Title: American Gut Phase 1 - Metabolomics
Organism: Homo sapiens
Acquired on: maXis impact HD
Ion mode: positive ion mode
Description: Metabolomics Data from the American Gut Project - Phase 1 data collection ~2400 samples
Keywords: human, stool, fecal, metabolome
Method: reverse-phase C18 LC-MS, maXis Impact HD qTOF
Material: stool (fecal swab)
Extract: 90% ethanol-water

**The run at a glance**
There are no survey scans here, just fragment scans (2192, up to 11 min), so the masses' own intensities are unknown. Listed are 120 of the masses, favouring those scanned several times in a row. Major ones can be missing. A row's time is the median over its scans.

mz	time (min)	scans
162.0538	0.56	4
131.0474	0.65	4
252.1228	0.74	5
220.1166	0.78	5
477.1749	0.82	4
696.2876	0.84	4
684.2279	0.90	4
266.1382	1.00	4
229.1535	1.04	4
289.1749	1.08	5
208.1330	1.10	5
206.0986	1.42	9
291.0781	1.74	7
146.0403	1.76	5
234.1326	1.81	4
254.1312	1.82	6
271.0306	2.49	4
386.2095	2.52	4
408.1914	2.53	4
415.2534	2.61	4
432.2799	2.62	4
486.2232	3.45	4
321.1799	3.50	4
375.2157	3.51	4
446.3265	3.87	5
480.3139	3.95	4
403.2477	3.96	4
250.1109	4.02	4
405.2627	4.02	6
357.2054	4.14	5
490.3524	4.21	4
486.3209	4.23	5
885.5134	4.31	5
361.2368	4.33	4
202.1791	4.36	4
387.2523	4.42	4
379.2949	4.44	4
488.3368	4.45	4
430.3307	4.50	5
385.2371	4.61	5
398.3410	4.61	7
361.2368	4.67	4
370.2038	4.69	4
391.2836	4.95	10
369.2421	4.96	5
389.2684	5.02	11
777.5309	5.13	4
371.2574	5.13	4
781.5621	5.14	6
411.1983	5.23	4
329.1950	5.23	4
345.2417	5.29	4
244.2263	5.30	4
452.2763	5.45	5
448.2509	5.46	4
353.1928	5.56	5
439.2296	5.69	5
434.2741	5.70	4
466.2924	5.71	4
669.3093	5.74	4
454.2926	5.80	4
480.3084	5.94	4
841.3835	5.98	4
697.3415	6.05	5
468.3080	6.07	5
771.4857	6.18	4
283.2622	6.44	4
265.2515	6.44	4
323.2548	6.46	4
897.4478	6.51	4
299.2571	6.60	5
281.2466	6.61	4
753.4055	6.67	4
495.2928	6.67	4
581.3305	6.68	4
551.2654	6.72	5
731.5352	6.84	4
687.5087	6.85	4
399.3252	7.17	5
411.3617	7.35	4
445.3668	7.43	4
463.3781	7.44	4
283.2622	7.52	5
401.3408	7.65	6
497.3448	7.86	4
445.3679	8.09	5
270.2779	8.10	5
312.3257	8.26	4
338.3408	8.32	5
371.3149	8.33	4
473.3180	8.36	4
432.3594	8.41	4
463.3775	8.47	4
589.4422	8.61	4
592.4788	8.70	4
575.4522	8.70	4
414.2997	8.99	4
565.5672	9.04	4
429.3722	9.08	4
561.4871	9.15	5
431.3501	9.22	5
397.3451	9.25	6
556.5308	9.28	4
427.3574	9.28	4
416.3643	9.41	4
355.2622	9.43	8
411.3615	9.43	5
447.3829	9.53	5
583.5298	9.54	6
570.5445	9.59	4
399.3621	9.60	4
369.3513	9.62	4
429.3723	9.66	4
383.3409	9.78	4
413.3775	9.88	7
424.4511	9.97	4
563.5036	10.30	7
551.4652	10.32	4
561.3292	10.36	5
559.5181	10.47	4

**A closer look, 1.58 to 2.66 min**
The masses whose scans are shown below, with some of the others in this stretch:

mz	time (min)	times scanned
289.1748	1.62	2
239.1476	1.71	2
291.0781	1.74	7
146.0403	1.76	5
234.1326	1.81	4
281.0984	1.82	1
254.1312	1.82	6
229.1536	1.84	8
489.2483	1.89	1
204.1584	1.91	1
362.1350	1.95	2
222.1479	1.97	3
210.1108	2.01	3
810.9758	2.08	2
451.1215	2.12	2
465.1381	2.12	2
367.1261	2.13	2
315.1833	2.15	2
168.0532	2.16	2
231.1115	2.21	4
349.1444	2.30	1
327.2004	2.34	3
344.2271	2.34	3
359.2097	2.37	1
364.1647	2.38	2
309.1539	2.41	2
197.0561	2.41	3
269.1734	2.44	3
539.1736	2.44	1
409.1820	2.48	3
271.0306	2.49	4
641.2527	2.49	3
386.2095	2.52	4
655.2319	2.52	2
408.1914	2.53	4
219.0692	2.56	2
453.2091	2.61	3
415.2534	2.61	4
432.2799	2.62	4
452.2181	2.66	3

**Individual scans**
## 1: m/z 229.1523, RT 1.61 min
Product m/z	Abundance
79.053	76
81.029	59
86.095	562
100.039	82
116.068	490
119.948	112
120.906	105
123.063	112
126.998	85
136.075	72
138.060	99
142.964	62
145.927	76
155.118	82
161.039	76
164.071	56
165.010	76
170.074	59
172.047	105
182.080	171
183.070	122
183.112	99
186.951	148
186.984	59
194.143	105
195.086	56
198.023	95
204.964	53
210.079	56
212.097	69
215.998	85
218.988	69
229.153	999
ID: The ion is C11H21N2O3+. This scan alone may not settle the call.

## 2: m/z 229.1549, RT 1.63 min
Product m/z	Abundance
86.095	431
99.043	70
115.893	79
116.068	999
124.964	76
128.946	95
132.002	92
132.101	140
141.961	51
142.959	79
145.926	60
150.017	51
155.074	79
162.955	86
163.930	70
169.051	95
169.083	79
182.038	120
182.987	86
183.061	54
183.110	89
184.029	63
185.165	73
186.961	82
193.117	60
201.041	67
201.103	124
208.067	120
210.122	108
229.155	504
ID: Ion C11H21N2O3+, likely [M+H]+ of C11H20N2O3; structure open. Much of the strong signal is not assigned to this ion.

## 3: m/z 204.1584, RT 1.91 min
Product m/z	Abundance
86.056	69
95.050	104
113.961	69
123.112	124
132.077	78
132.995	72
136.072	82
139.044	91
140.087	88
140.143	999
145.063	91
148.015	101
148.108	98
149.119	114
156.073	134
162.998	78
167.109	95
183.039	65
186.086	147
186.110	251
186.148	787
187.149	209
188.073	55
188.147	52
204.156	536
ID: Tentative composition C10H22NO3+. Confidence 0.70.
Fragment ions: m/z 140.143 C9H18N+ (CH2O2 + H2O lost); m/z 186.148 C10H20NO2+ (H2O lost); m/z 204.156 precursor

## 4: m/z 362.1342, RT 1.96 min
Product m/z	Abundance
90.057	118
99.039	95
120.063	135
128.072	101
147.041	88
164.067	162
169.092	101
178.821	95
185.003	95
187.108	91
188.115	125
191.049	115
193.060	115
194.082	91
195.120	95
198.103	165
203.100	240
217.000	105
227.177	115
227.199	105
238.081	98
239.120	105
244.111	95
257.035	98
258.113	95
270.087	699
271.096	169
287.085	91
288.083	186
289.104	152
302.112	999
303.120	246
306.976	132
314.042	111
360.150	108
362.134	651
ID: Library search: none. Tentative formulas, best first: C17H20N3O6+ 0.49. Neutral losses: C2H4O2 to 302.112. By mass alone: 120.063 C4H10NO3+.

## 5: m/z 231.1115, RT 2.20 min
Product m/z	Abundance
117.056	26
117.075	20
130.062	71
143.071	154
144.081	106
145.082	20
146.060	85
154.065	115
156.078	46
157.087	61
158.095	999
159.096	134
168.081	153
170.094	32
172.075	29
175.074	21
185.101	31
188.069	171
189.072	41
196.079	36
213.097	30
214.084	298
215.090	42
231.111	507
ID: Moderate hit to Tetrahydroharman-3-carboxylic acid, CC1NC(C(=O)O)Cc2c1[nH]c1ccccc21; C13H14N2O2 as [M+H]+. The formula is firmer than the structure. Class: Alkaloids and derivatives / Harmala alkaloids.
Fragment ions: m/z 144.081 C10H10N+ (C3H5NO2 lost); m/z 146.060 C9H8NO+ (C4H7NO lost); m/z 154.065 C11H8N+ (C2H7NO2 lost); m/z 156.078 C11H10N+ (C2H5NO2 lost); m/z 158.095 C11H12N+ (C2H3NO2 lost); m/z 168.081 C12H10N+ (CH5NO2 lost); m/z 170.094 C12H12N+ (CH3NO2 lost); m/z 172.075 C11H10NO+ (C2H5NO lost); m/z 188.069 C11H10NO2+ (C2H5N lost); m/z 214.084 C13H12NO2+ (NH3 lost); m/z 231.111 precursor

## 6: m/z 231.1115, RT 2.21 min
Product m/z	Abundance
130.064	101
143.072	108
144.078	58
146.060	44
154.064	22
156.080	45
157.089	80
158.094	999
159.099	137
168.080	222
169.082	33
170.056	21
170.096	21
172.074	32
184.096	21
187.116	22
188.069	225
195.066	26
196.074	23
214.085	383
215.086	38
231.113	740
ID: Level 2: Tetrahydroharman-3-carboxylic acid | C13H14N2O2 | [M+H]+ | CC1NC(C(=O)O)Cc2c1[nH]c1ccccc21. (Alkaloids and derivatives / Harmala alkaloids).
Fragment ions: m/z 130.064 C9H8N+ indolylmethyl (quinolinium); m/z 154.064 C11H8N+ (C2H7NO2 lost); m/z 158.094 C11H12N+ (C2H3NO2 lost); m/z 168.080 C12H10N+ (CH5NO2 lost); m/z 170.096 C12H12N+ (CH3NO2 lost); m/z 188.069 C11H10NO2+ (C2H5N lost); m/z 196.074 C13H10NO+ (H2O + NH3 lost); m/z 214.085 C13H12NO2+ (NH3 lost); m/z 231.113 precursor

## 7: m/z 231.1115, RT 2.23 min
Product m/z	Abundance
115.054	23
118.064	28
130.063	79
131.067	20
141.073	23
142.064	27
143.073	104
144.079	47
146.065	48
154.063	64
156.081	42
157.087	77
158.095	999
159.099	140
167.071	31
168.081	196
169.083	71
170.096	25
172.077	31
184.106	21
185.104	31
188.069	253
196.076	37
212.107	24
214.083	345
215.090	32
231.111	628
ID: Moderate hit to Tetrahydroharman-3-carboxylic acid, CC1NC(C(=O)O)Cc2c1[nH]c1ccccc21; C13H14N2O2 as [M+H]+. The formula is firmer than the structure. (Harmala alkaloids).
Fragment ions: m/z 115.054 C9H7+; m/z 118.064 C8H8N+; m/z 142.064 C10H8N+ (C3H7NO2 lost); m/z 154.063 C11H8N+ (C2H7NO2 lost); m/z 158.095 C11H12N+ (C2H3NO2 lost); m/z 168.081 C12H10N+ (CH5NO2 lost); m/z 170.096 C12H12N+ (CH3NO2 lost); m/z 188.069 C11H10NO2+ (C2H5N lost); m/z 196.076 C13H10NO+ (H2O + NH3 lost); m/z 214.083 C13H12NO2+ (NH3 lost); m/z 231.111 precursor

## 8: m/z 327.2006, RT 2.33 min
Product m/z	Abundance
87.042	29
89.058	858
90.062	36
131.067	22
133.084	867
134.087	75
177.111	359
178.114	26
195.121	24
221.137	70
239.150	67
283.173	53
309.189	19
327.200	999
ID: The ion is C14H31O8+. Confidence 1.00. Class: Organooxygen compounds.
Fragment ions: m/z 89.058 C4H9O2+; m/z 133.084 C6H13O3+; m/z 177.111 C8H17O4+; m/z 221.137 C10H21O5+; m/z 283.173 C12H27O7+ (C2H4O lost); m/z 327.200 precursor

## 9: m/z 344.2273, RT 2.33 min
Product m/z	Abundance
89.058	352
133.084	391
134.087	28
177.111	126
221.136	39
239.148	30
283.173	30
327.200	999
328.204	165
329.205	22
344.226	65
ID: C14H30O8, seen as [M+NH4]+; assigned to heptaethylene glycol, OCCOCCOCCOCCOCCOCCOCCO. Confidence 0.97. Class: Organooxygen compounds.
Fragment ions: m/z 89.058 C4H9O2+ (*CCOCCO); m/z 133.084 C6H13O3+ (*CCOCCOCCO); m/z 177.111 C8H17O4+ (*CCOCCOCCOCCO); m/z 327.200 C14H31O8+ (NH3 lost); m/z 344.226 precursor
Possible structures for C14H30O8 [M+NH4]+ (probability): heptaethylene glycol, OCCOCCOCCOCCOCCOCCOCCO: 0.97; other: 0.03

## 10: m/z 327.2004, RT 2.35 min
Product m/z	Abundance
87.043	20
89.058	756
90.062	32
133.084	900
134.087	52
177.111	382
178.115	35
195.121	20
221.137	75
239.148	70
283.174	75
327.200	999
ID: Elutes with scan 9, and together they fit one molecule, C14H30O8, as [M+NH4]+ there and [M+H]+ here. That would make the ion C14H31O8+.
Fragment ions: m/z 89.058 C4H9O2+; m/z 133.084 C6H13O3+; m/z 177.111 C8H17O4+; m/z 221.137 C10H21O5+; m/z 239.148 C10H23O6+ (C4H8O2 lost); m/z 283.174 C12H27O7+ (C2H4O lost); m/z 327.200 precursor

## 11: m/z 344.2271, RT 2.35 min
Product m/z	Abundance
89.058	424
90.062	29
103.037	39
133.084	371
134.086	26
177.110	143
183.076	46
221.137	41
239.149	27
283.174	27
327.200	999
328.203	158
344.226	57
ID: C14H30O8, seen as [M+NH4]+; assigned to heptaethylene glycol, OCCOCCOCCOCCOCCOCCOCCO. Confidence 0.97. Class: Organooxygen compounds.
Fragment ions: m/z 89.058 C4H9O2+ (*CCOCCO); m/z 133.084 C6H13O3+ (*CCOCCOCCO); m/z 177.110 C8H17O4+ (*CCOCCOCCOCCO); m/z 327.200 C14H31O8+ (NH3 lost); m/z 344.226 precursor
Possible structures for C14H30O8 [M+NH4]+ (probability): heptaethylene glycol, OCCOCCOCCOCCOCCOCCOCCO: 0.97; other: 0.03

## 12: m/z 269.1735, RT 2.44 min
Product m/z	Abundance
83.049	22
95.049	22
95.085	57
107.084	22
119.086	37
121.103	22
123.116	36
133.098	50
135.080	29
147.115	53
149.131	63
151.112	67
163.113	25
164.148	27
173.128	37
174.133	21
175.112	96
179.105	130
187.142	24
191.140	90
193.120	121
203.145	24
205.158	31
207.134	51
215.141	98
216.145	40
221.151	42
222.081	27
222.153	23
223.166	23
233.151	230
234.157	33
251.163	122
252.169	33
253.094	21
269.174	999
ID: The ion is C15H25O4+. Confidence 1.00.
Fragment ions: m/z 83.049 C5H7O+; m/z 95.049 C6H7O+; m/z 95.085 C7H11+; m/z 107.084 C8H11+; m/z 119.086 C9H11+; m/z 123.116 C9H15+; m/z 135.080 C9H11O+; m/z 147.115 C11H15+; m/z 149.131 C11H17+; m/z 151.112 C10H15O+; m/z 179.105 C11H15O2+ (C4H10O2 lost); m/z 193.120 C12H17O2+ (C3H8O2 lost); m/z 205.158 C14H21O+ (CH2O2 + H2O lost); m/z 215.141 C15H19O+ (3 H2O lost); m/z 221.151 C14H21O2+ (CH4O2 lost); m/z 223.166 C14H23O2+ (CH2O2 lost); m/z 233.151 C15H21O2+ (2 H2O lost); m/z 251.163 C15H23O3+ (H2O lost); m/z 269.174 precursor

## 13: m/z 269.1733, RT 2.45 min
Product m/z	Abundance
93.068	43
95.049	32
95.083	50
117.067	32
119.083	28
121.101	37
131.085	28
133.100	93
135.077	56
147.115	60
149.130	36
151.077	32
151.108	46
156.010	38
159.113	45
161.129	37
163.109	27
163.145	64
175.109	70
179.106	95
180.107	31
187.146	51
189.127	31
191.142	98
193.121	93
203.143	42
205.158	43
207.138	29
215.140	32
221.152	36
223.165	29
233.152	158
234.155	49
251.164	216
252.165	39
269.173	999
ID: The ion is C15H25O4+. Confidence 1.00.
Fragment ions: m/z 93.068 C7H9+; m/z 95.049 C6H7O+; m/z 121.101 C9H13+; m/z 131.085 C10H11+; m/z 133.100 C10H13+; m/z 147.115 C11H15+; m/z 163.109 C11H15O+; m/z 179.106 C11H15O2+ (C4H10O2 lost); m/z 187.146 C14H19+; m/z 189.127 C13H17O+; m/z 191.142 C13H19O+ (C2H6O3 lost); m/z 193.121 C12H17O2+ (C3H8O2 lost); m/z 203.143 C14H19O+; m/z 205.158 C14H21O+ (CH2O2 + H2O lost); m/z 215.140 C15H19O+ (3 H2O lost); m/z 221.152 C14H21O2+ (CH4O2 lost); m/z 233.152 C15H21O2+ (2 H2O lost); m/z 251.164 C15H23O3+ (H2O lost); m/z 269.173 precursor

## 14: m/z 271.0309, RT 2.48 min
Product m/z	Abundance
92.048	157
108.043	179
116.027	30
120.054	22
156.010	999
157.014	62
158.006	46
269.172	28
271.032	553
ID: C9H10N4O2S2, seen as [M+H]+. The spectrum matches sulfamethizole, Cc1nnc(NS(=O)(=O)c2ccc(N)cc2)s1 (MSI level 2). Class: Benzenoids / Benzene and substituted derivatives.
Fragment ions: m/z 92.048 C6H6N+ (*c1ccc(N)cc1); m/z 108.043 C6H6NO+; m/z 116.027 C3H6N3S+; m/z 156.010 C6H6NO2S+ (*S(=O)(=O)c1ccc(N)cc1); m/z 271.032 precursor

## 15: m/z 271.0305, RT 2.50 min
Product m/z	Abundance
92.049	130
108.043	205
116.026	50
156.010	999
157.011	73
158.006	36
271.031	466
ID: Level 2: sulfamethizole | C9H10N4O2S2 | [M+H]+ | Cc1nnc(NS(=O)(=O)c2ccc(N)cc2)s1. Compound class: Benzene and substituted derivatives.
Fragment ions: m/z 92.049 C6H6N+ (*c1ccc(N)cc1); m/z 108.043 C6H6NO+; m/z 116.026 C3H6N3S+; m/z 156.010 C6H6NO2S+ (*S(=O)(=O)c1ccc(N)cc1); m/z 271.031 precursor

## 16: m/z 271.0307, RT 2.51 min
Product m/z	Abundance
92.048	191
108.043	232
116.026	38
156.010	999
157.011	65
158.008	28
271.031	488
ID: C9H10N4O2S2, seen as [M+H]+. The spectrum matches sulfamethizole, Cc1nnc(NS(=O)(=O)c2ccc(N)cc2)s1 (MSI level 2). (Benzenoids > Benzene and substituted derivatives).
Fragment ions: m/z 92.048 C6H6N+ (*c1ccc(N)cc1); m/z 108.043 C6H6NO+; m/z 116.026 C3H6N3S+; m/z 156.010 C6H6NO2S+ (*S(=O)(=O)c1ccc(N)cc1); m/z 158.008 C6H8NS2+; m/z 271.031 precursor

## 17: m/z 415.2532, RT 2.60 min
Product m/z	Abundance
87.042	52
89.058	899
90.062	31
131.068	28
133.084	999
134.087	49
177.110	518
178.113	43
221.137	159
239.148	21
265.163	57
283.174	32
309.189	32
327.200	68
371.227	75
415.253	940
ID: [M+H]+, C18H38O10, OCCOCCOCCOCCOCCOCCOCCOCCOCCO, Nonaethylene glycol [level 2] Regioisomers cannot be ruled out by MS2. (Organic oxygen compounds / Organooxygen compounds).
Fragment ions: m/z 87.042 C4H7O2+; m/z 89.058 C4H9O2+ (*CCOCCO); m/z 131.068 C6H11O3+; m/z 133.084 C6H13O3+ (*CCOCCOCCO); m/z 177.110 C8H17O4+ (*CCOCCOCCOCCO); m/z 221.137 C10H21O5+ (*CCOCCOCCOCCOCCO); m/z 239.148 C10H23O6+ (*OCCOCCOCCOCCOCCO); m/z 265.163 C12H25O6+ (*CCOCCOCCOCCOCCOCCO); m/z 283.174 C12H27O7+ (*OCCOCCOCCOCCOCCOCCO); m/z 309.189 C14H29O7+ (*CCOCCOCCOCCOCCOCCOCCO); m/z 327.200 C14H31O8+ (*OCCOCCOCCOCCOCCOCCOCCO); m/z 371.227 C16H35O9+ (C2H4O lost); m/z 415.253 precursor

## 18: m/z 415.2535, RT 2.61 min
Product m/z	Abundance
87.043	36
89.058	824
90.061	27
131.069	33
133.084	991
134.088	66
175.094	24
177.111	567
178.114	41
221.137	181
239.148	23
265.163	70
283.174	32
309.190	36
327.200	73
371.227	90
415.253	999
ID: Neutral formula C18H38O10 ([M+H]+); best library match Nonaethylene glycol, SMILES C(CO)OCCOCCOCCOCCOCCOCCOCCOCCO. Belongs to Organic oxygen compounds / Organooxygen compounds.
Fragment ions: m/z 87.043 C4H7O2+; m/z 89.058 C4H9O2+ (*CCOCCO); m/z 131.069 C6H11O3+; m/z 133.084 C6H13O3+ (*CCOCCOCCO); m/z 175.094 C8H15O4+; m/z 177.111 C8H17O4+ (*CCOCCOCCOCCO); m/z 221.137 C10H21O5+ (*CCOCCOCCOCCOCCO); m/z 239.148 C10H23O6+ (*OCCOCCOCCOCCOCCO); m/z 265.163 C12H25O6+ (*CCOCCOCCOCCOCCOCCO); m/z 283.174 C12H27O7+ (*OCCOCCOCCOCCOCCOCCO); m/z 309.190 C14H29O7+ (*CCOCCOCCOCCOCCOCCOCCO); m/z 327.200 C14H31O8+ (*OCCOCCOCCOCCOCCOCCOCCO); m/z 371.227 C16H35O9+ (C2H4O lost); m/z 415.253 precursor

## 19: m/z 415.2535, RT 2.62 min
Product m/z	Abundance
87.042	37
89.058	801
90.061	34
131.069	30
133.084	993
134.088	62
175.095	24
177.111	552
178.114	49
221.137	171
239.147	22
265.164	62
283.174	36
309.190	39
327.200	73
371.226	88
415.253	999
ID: Neutral formula C18H38O10 ([M+H]+); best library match Nonaethylene glycol, SMILES O(CCOCCOCCOCCO)CCOCCOCCOCCOCCO. Class: Organic oxygen compounds > Organooxygen compounds.
Fragment ions: m/z 87.042 C4H7O2+; m/z 89.058 C4H9O2+ (*CCOCCO); m/z 131.069 C6H11O3+; m/z 133.084 C6H13O3+ (*CCOCCOCCO); m/z 175.095 C8H15O4+; m/z 177.111 C8H17O4+ (*CCOCCOCCOCCO); m/z 221.137 C10H21O5+ (*CCOCCOCCOCCOCCO); m/z 239.147 C10H23O6+ (*OCCOCCOCCOCCOCCO); m/z 265.164 C12H25O6+ (*CCOCCOCCOCCOCCOCCO); m/z 283.174 C12H27O7+ (*OCCOCCOCCOCCOCCOCCO); m/z 309.190 C14H29O7+ (*CCOCCOCCOCCOCCOCCOCCO); m/z 327.200 C14H31O8+ (*OCCOCCOCCOCCOCCOCCOCCO); m/z 371.226 C16H35O9+ (C2H4O lost); m/z 415.253 precursor

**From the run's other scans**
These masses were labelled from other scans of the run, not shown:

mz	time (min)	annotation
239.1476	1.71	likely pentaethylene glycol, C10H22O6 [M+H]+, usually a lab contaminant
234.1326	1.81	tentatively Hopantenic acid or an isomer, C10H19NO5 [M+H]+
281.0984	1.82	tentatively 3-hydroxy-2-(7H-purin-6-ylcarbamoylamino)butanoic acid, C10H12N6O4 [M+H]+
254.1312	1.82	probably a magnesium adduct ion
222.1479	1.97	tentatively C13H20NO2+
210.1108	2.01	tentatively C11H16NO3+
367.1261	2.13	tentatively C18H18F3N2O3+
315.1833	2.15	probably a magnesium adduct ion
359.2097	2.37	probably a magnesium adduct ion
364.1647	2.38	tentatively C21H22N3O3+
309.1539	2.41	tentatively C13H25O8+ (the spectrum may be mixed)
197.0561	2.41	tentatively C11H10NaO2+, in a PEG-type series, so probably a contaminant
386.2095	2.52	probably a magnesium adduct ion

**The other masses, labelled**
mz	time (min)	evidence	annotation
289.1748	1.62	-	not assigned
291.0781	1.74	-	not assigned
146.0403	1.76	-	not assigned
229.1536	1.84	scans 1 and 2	probably C11H20N2O3 [M+H]+ (the spectrum may be mixed)
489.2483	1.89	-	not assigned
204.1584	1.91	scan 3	tentatively C10H22NO3+
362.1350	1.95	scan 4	not assigned
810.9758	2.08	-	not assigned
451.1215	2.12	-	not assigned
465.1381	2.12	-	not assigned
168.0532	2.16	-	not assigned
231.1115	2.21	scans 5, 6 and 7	putatively Tetrahydroharman-3-carboxylic acid, C13H14N2O2 [M+H]+
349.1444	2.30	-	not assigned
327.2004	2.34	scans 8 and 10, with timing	probably [M+H]+ of the molecule that gives 344.2271 (heptaethylene glycol), usually a lab contaminant
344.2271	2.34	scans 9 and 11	heptaethylene glycol, C14H30O8 [M+NH4]+, usually a lab contaminant
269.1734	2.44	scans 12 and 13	C15H25O4+
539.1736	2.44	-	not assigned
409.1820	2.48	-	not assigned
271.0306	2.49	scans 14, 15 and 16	putatively sulfamethizole, C9H10N4O2S2 [M+H]+, often an added standard
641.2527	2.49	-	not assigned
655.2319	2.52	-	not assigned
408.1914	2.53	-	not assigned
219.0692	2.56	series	likely a PEG-type polymer or detergent, one of a series with steps of C2H4O
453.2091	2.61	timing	probably [M+K]+ of the molecule that gives 415.2534 (putatively Nonaethylene glycol), usually a lab contaminant
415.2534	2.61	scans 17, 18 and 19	putatively Nonaethylene glycol, C18H38O10 [M+H]+, usually a lab contaminant
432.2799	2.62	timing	probably [M+NH4]+ of the molecule that gives 415.2534 (putatively Nonaethylene glycol), usually a lab contaminant
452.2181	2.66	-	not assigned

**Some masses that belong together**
- At 2.34 min, 2 masses probably come from one molecule, heptaethylene glycol (C14H30O8), usually a lab contaminant: 344.2271 [M+NH4]+ and 327.2004 [M+H]+.
- At 2.61 min, 3 masses probably come from one molecule, putatively Nonaethylene glycol (C18H38O10), usually a lab contaminant: 415.2534 [M+H]+, 432.2799 [M+NH4]+ and 453.2091 [M+K]+.